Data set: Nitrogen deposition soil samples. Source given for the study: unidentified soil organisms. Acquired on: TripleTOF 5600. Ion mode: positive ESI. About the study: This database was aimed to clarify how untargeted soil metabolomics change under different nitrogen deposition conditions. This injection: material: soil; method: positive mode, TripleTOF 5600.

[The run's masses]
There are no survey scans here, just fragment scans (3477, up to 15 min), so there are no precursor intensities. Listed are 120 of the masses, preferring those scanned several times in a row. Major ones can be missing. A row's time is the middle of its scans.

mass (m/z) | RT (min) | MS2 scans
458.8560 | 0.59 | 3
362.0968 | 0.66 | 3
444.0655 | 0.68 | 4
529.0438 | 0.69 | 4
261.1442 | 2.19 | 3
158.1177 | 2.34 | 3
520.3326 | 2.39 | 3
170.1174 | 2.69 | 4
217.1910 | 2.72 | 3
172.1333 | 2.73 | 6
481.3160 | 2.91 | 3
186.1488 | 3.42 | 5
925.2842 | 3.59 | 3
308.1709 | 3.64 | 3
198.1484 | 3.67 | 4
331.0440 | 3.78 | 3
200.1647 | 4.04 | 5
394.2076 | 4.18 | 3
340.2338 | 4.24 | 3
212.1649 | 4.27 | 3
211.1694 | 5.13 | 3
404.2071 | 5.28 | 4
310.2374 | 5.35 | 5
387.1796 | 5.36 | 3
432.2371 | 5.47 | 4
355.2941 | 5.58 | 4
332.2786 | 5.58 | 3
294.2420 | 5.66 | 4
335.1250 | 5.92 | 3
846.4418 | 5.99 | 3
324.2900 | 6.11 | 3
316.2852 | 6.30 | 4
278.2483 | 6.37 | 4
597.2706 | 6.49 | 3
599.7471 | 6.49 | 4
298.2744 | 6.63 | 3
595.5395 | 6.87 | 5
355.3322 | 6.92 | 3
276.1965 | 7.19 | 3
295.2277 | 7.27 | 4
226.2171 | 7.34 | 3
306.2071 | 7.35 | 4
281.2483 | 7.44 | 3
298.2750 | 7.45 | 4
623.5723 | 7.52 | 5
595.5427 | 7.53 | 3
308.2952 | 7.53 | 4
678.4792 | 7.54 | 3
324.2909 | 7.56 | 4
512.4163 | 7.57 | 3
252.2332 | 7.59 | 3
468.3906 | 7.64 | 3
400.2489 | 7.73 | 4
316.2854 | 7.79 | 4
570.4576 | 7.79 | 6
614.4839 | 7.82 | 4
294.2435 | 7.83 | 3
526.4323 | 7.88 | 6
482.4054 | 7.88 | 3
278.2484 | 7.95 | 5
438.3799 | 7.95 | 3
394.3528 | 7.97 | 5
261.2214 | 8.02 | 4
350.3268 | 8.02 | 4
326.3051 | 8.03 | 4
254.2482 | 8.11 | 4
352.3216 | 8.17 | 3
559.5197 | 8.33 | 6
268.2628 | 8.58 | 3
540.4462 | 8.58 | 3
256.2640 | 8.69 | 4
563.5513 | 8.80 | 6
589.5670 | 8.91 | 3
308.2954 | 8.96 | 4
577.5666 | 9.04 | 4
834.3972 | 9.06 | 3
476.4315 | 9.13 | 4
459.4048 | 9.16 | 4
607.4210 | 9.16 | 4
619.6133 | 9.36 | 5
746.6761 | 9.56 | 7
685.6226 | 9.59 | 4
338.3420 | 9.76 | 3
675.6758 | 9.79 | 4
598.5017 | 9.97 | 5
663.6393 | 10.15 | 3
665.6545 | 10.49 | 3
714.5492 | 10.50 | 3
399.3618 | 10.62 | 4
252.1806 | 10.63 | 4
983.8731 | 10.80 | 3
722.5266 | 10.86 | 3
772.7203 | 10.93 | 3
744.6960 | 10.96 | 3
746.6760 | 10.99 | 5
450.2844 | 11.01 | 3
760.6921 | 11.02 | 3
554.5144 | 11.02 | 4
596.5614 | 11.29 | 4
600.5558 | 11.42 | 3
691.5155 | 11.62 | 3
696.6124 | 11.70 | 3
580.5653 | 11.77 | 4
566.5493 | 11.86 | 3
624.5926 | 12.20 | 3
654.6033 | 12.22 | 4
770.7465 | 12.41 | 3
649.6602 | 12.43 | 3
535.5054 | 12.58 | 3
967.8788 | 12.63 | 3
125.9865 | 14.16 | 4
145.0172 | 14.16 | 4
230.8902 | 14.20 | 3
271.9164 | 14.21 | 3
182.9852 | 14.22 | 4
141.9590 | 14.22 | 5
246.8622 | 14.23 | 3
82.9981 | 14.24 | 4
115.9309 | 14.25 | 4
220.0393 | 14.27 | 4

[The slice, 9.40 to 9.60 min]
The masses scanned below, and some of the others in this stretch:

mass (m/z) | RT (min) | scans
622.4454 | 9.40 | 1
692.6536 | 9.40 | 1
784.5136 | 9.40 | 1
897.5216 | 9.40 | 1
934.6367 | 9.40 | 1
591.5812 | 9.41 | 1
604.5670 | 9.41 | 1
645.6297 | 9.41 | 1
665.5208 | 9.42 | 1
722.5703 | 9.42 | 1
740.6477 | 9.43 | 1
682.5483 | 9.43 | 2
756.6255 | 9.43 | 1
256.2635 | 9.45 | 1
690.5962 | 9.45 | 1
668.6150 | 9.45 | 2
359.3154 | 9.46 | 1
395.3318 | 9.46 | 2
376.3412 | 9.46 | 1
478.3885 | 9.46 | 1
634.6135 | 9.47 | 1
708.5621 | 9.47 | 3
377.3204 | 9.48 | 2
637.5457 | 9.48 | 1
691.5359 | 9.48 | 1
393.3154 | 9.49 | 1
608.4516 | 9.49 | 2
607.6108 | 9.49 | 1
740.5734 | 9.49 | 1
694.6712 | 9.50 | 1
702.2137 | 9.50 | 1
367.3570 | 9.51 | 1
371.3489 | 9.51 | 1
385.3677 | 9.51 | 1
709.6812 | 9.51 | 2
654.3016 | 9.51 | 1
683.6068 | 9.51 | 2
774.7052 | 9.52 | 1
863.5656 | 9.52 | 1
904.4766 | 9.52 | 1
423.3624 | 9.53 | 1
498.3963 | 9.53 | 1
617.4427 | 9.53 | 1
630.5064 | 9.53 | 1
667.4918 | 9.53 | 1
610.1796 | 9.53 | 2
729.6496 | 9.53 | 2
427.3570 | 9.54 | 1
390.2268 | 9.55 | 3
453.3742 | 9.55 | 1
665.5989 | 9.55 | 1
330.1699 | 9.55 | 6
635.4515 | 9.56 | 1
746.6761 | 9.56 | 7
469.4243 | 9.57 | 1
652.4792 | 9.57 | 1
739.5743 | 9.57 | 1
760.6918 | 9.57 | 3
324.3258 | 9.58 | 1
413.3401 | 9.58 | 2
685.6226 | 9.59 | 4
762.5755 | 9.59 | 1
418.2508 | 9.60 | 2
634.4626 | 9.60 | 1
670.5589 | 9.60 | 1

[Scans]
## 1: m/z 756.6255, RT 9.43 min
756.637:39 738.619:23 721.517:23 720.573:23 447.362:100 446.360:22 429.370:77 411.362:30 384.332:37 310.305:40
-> Neutral losses: H2O to 738.619. No confident formula. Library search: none.

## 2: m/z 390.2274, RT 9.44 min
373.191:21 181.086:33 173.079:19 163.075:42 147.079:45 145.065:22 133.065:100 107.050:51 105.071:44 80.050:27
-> Composition C22H32NO5+; not identified further.
Assigned peaks: 105.071: C8H9+; 107.050: C7H7O+; 133.065: C9H9O+; 145.065: C10H9O+; 163.075: C10H11O2+; 181.086: C10H13O3+

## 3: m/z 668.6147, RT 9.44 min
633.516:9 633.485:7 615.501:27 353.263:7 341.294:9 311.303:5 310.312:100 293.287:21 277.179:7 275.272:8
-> Best ion formula, uncertain: C41H82NO5+. A better scan would help confirm this.
Assigned peaks: 275.272: C20H35+; 277.179: C17H25O3+; 310.312: C20H40NO+

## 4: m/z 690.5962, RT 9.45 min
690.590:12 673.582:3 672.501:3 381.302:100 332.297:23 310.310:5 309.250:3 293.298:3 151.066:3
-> Best ion formula, uncertain: C41H81NNaO5+. Another ion of the same compound would help confirm this.
Assigned peaks: 310.310: C20H40NO+; 332.297: C22H38NO+

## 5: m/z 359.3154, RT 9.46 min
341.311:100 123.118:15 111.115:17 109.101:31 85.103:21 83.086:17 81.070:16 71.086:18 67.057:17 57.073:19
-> Composition C21H43O4+; not identified further. Some main peaks are unassigned, so the spectrum may be mixed.

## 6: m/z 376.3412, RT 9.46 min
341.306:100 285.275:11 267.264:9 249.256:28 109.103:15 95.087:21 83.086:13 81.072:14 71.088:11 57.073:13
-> Best ion formula, uncertain: C21H46NO4+. Another ion of the same compound would help confirm this.
Assigned peaks: 83.086: C6H11+; 95.087: C7H11+; 249.256: C18H33+; 341.306: C21H41O3+ (H2O + NH3 lost)

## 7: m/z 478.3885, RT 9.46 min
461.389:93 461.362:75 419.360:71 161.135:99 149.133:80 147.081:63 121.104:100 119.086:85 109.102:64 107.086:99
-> Best ion formula, uncertain: C29H52NO4+. A better scan would help confirm this.
Assigned peaks: 107.086: C8H11+; 109.102: C8H13+; 119.086: C9H11+; 147.081: C10H11O+; 149.133: C11H17+; 461.362: C29H49O4+ (NH3 lost)

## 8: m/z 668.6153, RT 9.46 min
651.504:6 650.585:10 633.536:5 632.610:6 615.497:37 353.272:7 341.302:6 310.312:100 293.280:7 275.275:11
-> Composition C41H82NO5+; not identified further.
Assigned peaks: 275.275: C20H35+; 310.312: C20H40NO+

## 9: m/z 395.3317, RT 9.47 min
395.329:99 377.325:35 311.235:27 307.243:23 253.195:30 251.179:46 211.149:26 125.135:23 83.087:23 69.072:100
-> Ion C28H43O+, likely [M+H]+ of C28H42O; structure open. Class: Steroids and steroid derivatives.
Possible structures (probability): CC(C)C(C)C=CC(C)C1CC=C2C3=C(CCC21C)C1(C)CCC(O)CC1=CC3 as [M+H]+: 34%; Cerevisterol, CC(C)C(C)C=CC(C)C1CCC2C3=CC(O)C4(O)CC(O)CCC4(C)C3CCC21C as [M+H-2H2O]+: 14%; none of these: 52%
Assigned peaks: 83.087: C6H11+; 211.149: C16H19+ (C12H24O lost); 251.179: C19H23+ (C9H20O lost); 253.195: C19H25+ (C9H18O lost); 307.243: C23H31+ (C5H12O lost); 311.235: C22H31O+ (C6H12 lost); 377.325: C28H41+ (H2O lost); 395.329: precursor

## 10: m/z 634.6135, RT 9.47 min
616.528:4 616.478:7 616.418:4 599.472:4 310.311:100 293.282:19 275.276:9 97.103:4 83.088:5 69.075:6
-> Candidate ion formulas, none certain: C41H80NO3+, score 0.60. The first would be C41H79NO3 as [M+H]+. Assuming C41H80NO3+: assigned ions: 310.311 C20H40NO+, 293.282 C20H37O+, 275.276 C20H35+. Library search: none.

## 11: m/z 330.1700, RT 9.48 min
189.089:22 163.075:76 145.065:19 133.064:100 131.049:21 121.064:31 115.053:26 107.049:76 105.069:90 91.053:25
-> [M+NH4]+ of C19H20O4. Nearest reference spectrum 2,2`-{Methylenebis[(4,1-phenylene)oxymethylene]}bis(oxirane), c1cc(OCC2CO2)ccc1Cc1ccc(OCC2CO2)cc1; the fit is partial, so an isomer is as likely.
Assigned peaks: 107.049: C7H7O+; 115.053: C9H7+; 121.064: C8H9O+; 133.064: C9H9O+ (C10H15NO3 lost); 145.065: C10H9O+ (C9H15NO3 lost); 163.075: C10H11O2+ (C9H13NO2 lost)

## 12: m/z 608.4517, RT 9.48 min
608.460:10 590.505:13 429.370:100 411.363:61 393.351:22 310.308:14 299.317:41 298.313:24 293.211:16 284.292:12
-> Best ion formula, uncertain: C35H62NO7+. A better scan would help confirm this.
Assigned peaks: 293.211: C18H29O3+; 298.313: C19H40NO+; 310.308: C20H40NO+; 411.363: C29H47O+ (C6H15NO6 lost); 429.370: C29H49O2+ (C6H13NO5 lost); 608.460: precursor

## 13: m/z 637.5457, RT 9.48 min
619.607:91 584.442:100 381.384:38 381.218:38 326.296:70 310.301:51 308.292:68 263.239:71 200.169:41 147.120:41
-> No confident formula. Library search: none.

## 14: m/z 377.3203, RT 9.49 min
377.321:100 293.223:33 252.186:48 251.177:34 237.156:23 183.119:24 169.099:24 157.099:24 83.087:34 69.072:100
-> Elutes with scan 9, and together they fit one molecule, C28H42O, as [M+H]+ there and [M+H-H2O]+ here. The ion is then C28H41+.

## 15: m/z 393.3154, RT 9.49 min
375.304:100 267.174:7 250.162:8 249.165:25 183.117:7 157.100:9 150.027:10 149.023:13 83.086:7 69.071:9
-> Best ion formula, uncertain: C28H41O+. Another ion of the same compound would help confirm this.
Assigned peaks: 69.071: C5H9+; 83.086: C6H11+; 157.100: C12H13+; 183.117: C14H15+; 249.165: C19H21+ (C9H20O lost); 267.174: C19H23O+ (C9H18 lost); 375.304: C28H39+ (H2O lost)

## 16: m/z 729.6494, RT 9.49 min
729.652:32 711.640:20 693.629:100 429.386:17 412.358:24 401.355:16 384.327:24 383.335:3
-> Ion C46H85N2O4+, likely [M+H]+ of C46H84N2O4; structure open.
Assigned peaks: 384.327: C26H42NO+; 401.355: C26H45N2O+; 412.358: C28H46NO+; 429.386: C28H49N2O+; 693.629: C46H81N2O2+ (2 H2O lost); 711.640: C46H83N2O3+ (H2O lost); 729.652: precursor

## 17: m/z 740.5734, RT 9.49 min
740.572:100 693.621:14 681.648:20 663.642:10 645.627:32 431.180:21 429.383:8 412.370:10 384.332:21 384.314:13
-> No confident formula. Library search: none.

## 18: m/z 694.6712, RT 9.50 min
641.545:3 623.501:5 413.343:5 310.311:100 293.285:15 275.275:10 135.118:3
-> Candidate ion formulas, none certain: C44H88NO4+, score 0.79. Assuming C44H88NO4+: peaks explained: 310.311 C20H40NO+, 293.285 C20H37O+, 275.275 C20H35+. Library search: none.

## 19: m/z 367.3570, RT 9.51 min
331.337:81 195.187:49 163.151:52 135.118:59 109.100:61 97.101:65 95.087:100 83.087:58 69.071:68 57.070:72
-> Composition C24H47O2+; not identified further. Class: Fatty Acyls.
Assigned peaks: 57.070: C4H9+; 69.071: C5H9+; 83.087: C6H11+; 95.087: C7H11+; 97.101: C7H13+; 109.100: C8H13+; 135.118: C10H15+; 331.337: C24H43+ (2 H2O lost)

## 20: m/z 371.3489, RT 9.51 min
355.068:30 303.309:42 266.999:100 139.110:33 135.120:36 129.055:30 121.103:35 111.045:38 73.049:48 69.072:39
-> Low-mass fragments fit 121.103 C9H13+. No confident formula. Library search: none.

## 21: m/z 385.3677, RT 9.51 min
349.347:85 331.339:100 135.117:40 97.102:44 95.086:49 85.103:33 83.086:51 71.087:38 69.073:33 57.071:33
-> Ion C24H49O3+, likely [M+H]+ of C24H48O3; structure open. Class: Fatty Acyls.
Possible structures for C24H48O3 [M+H]+ (probability): 24-hydroxytetracosanoate, O=C(O)CCCCCCCCCCCCCCCCCCCCCCCO: 28%; 15-hydroxytetracosanoic acid, CCCCCCCCCC(O)CCCCCCCCCCCCCC(=O)O: 3%; none of these: 69%
Assigned peaks: 57.071: C4H9+; 71.087: C5H11+; 83.086: C6H11+; 95.086: C7H11+; 97.102: C7H13+; 135.117: C10H15+; 331.339: C24H43+ (3 H2O lost); 349.347: C24H45O+ (2 H2O lost)

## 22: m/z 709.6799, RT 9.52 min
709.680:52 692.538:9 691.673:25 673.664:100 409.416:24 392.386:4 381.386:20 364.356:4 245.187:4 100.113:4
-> Ion C44H89N2O4+, likely [M+H]+ of C44H88N2O4; structure open. Class: Fatty Acyls.
Possible structures for C44H88N2O4 [M+H]+ (probability): CCCCCCC(O)CCCCCCCCCCC(=O)NCCCCCCCCNC(=O)CCCCCCCCCCC(O)CCCCCC (in silico): 13%; 2-hydroxy-N-[4-(2-hydroxyicosanoylamino)butyl]icosanamide, CCCCCCCCCCCCCCCCCCC(O)C(=O)NCCCCNC(=O)C(O)CCCCCCCCCCCCCCCCCC: 4%; CCCCCCCCC(O)CCCCCCCCCCC(=O)NCCCCCCNC(=O)CCCCCCCCCCC(O)CCCCCC (in silico): 3%; none of these: 80%
Assigned peaks: 245.187: C12H25N2O3+; 381.386: C24H49N2O+; 392.386: C26H50NO+; 409.416: C26H53N2O+; 673.664: C44H85N2O2+ (2 H2O lost); 691.673: C44H87N2O3+ (H2O lost); 709.680: precursor

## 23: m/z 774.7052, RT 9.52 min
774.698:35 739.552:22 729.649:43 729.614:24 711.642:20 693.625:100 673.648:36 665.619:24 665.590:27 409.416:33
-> Neutral losses: C2H7N to 729.649. No confident formula. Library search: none.

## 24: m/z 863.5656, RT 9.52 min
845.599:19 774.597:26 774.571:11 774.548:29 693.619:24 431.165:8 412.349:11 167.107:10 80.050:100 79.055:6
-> Low-mass fragments fit 80.050 C5H6N+, 79.055 C6H7+. No confident formula. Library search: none.

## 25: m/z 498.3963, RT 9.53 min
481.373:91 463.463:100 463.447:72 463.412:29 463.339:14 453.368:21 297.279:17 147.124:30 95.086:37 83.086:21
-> Neutral losses: NH3 to 481.373. Low-mass fragments fit 147.124 C5H15N4O+, 95.086 C7H11+, 83.086 C6H11+. No confident formula. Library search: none.

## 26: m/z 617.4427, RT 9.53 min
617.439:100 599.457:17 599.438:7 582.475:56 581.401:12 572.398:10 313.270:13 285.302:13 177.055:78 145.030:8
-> Best ion formula, uncertain: C37H61O7+.

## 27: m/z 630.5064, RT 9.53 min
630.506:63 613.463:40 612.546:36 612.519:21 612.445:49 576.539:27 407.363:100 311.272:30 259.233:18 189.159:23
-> No confident formula. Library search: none.

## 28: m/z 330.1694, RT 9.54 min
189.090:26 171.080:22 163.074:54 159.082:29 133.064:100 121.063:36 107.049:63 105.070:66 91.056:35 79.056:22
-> [M+NH4]+ of C19H20O4. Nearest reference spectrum 2,2`-{Methylenebis[(4,1-phenylene)oxymethylene]}bis(oxirane), c1cc(OCC2CO2)ccc1Cc1ccc(OCC2CO2)cc1; the fit is partial, so an isomer is as likely.
Assigned peaks: 107.049: C7H7O+; 121.063: C8H9O+; 133.064: C9H9O+ (C10H15NO3 lost); 159.082: C11H11O+ (C8H13NO3 lost); 163.074: C10H11O2+ (C9H13NO2 lost); 171.080: C12H11O+ (C7H13NO3 lost); 189.090: C12H13O2+ (C7H11NO2 lost)

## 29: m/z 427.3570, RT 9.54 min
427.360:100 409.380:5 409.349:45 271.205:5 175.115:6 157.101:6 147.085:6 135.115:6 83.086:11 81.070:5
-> Composition C29H47O2+; not identified further.
Possible structures for C29H46O2 [M+H]+ (probability): C=C(C)C(CC)CCC(C)C1CCC2C3C(=O)C=C4CC(O)CCC4(C)C3CCC12C: 5%; CC(CCC(C)C1CCC2C3C(=O)C=C4CC(O)CCC4(C)C3CCC12C)C1CC1C: 4%; zymosterol intermediate 1c, CC(=O)C1C(O)CCC2(C)C3=C(CCC12)C1CCC(C(C)CCC=C(C)C)C1(C)CC3: 4%; CC(C)CCCC(C)C1CCC2C3C(=O)C=C4C(C)(CCC(O)C45CC5)C3CCC12C: 3%; none of these: 84%
Assigned peaks: 81.070: C6H9+; 83.086: C6H11+; 157.101: C12H13+; 271.205: C19H27O+ (C10H20O lost); 409.349: C29H45O+ (H2O lost); 427.360: precursor

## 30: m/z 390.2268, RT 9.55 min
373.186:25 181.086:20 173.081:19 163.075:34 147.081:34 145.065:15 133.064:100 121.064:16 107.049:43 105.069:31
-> Composition C22H32NO5+; not identified further.
Assigned peaks: 105.069: C8H9+; 107.049: C7H7O+; 121.064: C8H9O+; 133.064: C9H9O+; 145.065: C10H9O+; 147.081: C10H11O+; 163.075: C10H11O2+; 173.081: C8H13O4+; 181.086: C10H13O3+

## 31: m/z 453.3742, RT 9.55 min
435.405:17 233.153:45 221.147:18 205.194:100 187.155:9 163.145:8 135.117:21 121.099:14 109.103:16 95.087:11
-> Low-mass fragments fit 135.117 C10H15+. No confident formula. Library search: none.

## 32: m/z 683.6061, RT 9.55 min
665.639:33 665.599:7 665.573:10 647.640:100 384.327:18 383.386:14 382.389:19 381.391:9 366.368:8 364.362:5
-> Best ion formula, uncertain: C44H79N2O3+. Another ion of the same compound would help confirm this. Some main peaks are unassigned, so the spectrum may be mixed.

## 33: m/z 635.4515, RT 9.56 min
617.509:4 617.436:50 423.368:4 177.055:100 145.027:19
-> [M+H]+ of C37H62O8; a weak lead is COc1cc(C=CC(=O)OCCCCCCCCCCCCCCCCCCCCCCCC(=O)OCC(O)CO)ccc1O or something close to it. Class: Cinnamic acids and derivatives.
Possible structures for C37H62O8 [M+H]+ (probability): COc1cc(C=CC(=O)OCCCCCCCCCCCCCCCCCCCCCCCC(=O)OCC(O)CO)ccc1O: 36%; COc1cc(C=CC(=O)OCC(O)COC(=O)CCCCCCCCCCCCCCCCCCCCCCCO)ccc1O (in silico): 4%; none of these: 60%
Assigned peaks: 177.055: C10H9O3+; 617.436: C37H61O7+ (H2O lost)

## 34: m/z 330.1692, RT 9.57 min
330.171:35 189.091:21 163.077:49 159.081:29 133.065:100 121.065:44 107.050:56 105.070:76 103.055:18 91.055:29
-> [M+NH4]+ of C19H20O4. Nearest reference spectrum 2,2`-{Methylenebis[(4,1-phenylene)oxymethylene]}bis(oxirane), c1cc(OCC2CO2)ccc1Cc1ccc(OCC2CO2)cc1; the fit is partial, so an isomer is as likely.
Assigned peaks: 91.055: C7H7+; 103.055: C8H7+; 107.050: C7H7O+; 121.065: C8H9O+; 133.065: C9H9O+ (C10H15NO3 lost); 159.081: C11H11O+ (C8H13NO3 lost); 163.077: C10H11O2+ (C9H13NO2 lost); 189.091: C12H13O2+ (C7H11NO2 lost); 330.171: precursor

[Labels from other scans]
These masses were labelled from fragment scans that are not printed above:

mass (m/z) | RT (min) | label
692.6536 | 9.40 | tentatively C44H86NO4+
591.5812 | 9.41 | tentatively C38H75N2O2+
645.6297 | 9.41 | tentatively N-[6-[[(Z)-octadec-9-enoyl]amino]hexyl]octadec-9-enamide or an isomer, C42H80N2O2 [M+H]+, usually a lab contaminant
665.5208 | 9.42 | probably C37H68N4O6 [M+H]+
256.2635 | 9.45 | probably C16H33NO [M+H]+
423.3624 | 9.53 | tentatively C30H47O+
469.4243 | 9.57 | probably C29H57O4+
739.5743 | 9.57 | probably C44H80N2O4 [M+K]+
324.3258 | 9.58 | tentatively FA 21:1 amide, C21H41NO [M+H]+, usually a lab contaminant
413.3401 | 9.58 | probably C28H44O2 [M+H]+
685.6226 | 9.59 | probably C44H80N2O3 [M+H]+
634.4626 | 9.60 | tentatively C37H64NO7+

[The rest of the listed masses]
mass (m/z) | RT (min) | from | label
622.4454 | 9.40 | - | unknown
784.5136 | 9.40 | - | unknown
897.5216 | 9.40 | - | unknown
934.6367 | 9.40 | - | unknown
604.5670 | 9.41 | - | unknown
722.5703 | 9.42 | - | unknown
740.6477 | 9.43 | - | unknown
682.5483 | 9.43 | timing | probably [M+NH4]+ of the molecule that gives 665.5208 (C37H68N4O6)
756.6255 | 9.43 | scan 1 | unknown
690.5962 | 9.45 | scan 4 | tentatively C41H81NNaO5+
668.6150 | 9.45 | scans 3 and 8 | tentatively C41H82NO5+
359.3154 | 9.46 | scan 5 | probably C21H43O4+ (the spectrum may be mixed)
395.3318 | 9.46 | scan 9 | probably C28H42O [M+H]+
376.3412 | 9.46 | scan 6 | tentatively C21H46NO4+
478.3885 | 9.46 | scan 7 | tentatively C29H52NO4+
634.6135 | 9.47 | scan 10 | unknown
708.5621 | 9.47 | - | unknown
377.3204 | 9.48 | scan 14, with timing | probably [M+H-H2O]+ of the molecule that gives 395.3318 (C28H42O)
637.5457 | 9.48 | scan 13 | unknown
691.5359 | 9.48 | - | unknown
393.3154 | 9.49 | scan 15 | tentatively C28H41O+
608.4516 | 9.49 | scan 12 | tentatively C35H62NO7+
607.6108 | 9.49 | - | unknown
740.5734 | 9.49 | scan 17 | unknown
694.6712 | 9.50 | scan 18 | unknown
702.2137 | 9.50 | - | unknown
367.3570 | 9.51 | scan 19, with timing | probably [M+H-H2O]+ of the molecule that gives 385.3677 (C24H48O3)
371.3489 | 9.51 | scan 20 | unknown
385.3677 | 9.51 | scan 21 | probably C24H48O3 [M+H]+
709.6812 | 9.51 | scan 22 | probably C44H88N2O4 [M+H]+
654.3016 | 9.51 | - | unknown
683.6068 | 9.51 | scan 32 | tentatively C44H79N2O3+ (the spectrum may be mixed)
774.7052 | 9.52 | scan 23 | unknown
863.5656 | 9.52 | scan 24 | unknown
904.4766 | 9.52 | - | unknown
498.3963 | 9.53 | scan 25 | unknown
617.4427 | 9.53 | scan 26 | tentatively C37H61O7+
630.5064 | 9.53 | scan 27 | unknown
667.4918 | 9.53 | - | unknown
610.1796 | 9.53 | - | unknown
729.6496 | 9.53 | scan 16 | probably C46H84N2O4 [M+H]+
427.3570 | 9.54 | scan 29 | C29H47O2+
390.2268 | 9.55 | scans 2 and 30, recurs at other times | C22H32NO5+ (perhaps background, or a peak's tail)
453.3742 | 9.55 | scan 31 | unknown
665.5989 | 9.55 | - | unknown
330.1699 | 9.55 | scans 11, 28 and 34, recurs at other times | tentatively 2,2`-{Methylenebis[(4,1-phenylene)oxymethylene]}bis(oxirane) or an isomer, C19H20O4 [M+NH4]+, usually a lab contaminant (perhaps background, or a peak's tail)
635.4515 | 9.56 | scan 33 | tentatively COc1cc(C=CC(=O)OCCCCCCCCCCCCCCCCCCCCCCCC(=O)OCC(O)CO)ccc1O or an isomer, C37H62O8 [M+H]+
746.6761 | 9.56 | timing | probably [M+NH4]+ of the molecule that gives 729.6496 (C46H84N2O4)
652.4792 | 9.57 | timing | probably [M+NH4]+ of the molecule that gives 635.4515 (C37H62O8)
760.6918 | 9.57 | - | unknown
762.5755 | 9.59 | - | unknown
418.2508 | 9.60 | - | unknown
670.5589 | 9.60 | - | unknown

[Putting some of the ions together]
- At 9.42 min, 2 masses probably come from one molecule, C37H68N4O6: 665.5208 [M+H]+ and 682.5483 [M+NH4]+.
- At 9.46 min, 2 masses probably come from one molecule, C28H42O: 395.3318 [M+H]+ and 377.3204 [M+H-H2O]+.
- At 9.51 min, 2 masses probably come from one molecule, C24H48O3: 385.3677 [M+H]+ and 367.3570 [M+H-H2O]+.
- At 9.53 min, 2 masses probably come from one molecule, C46H84N2O4: 729.6496 [M+H]+ and 746.6761 [M+NH4]+.
- At 9.56 min, 2 masses probably come from one molecule, tentatively COc1cc(C=CC(=O)OCCCCCCCCCCCCCCCCCCCCCCCC(=O)OCC(O)CO)ccc1O or an isomer (C37H62O8): 635.4515 [M+H]+ and 652.4792 [M+NH4]+.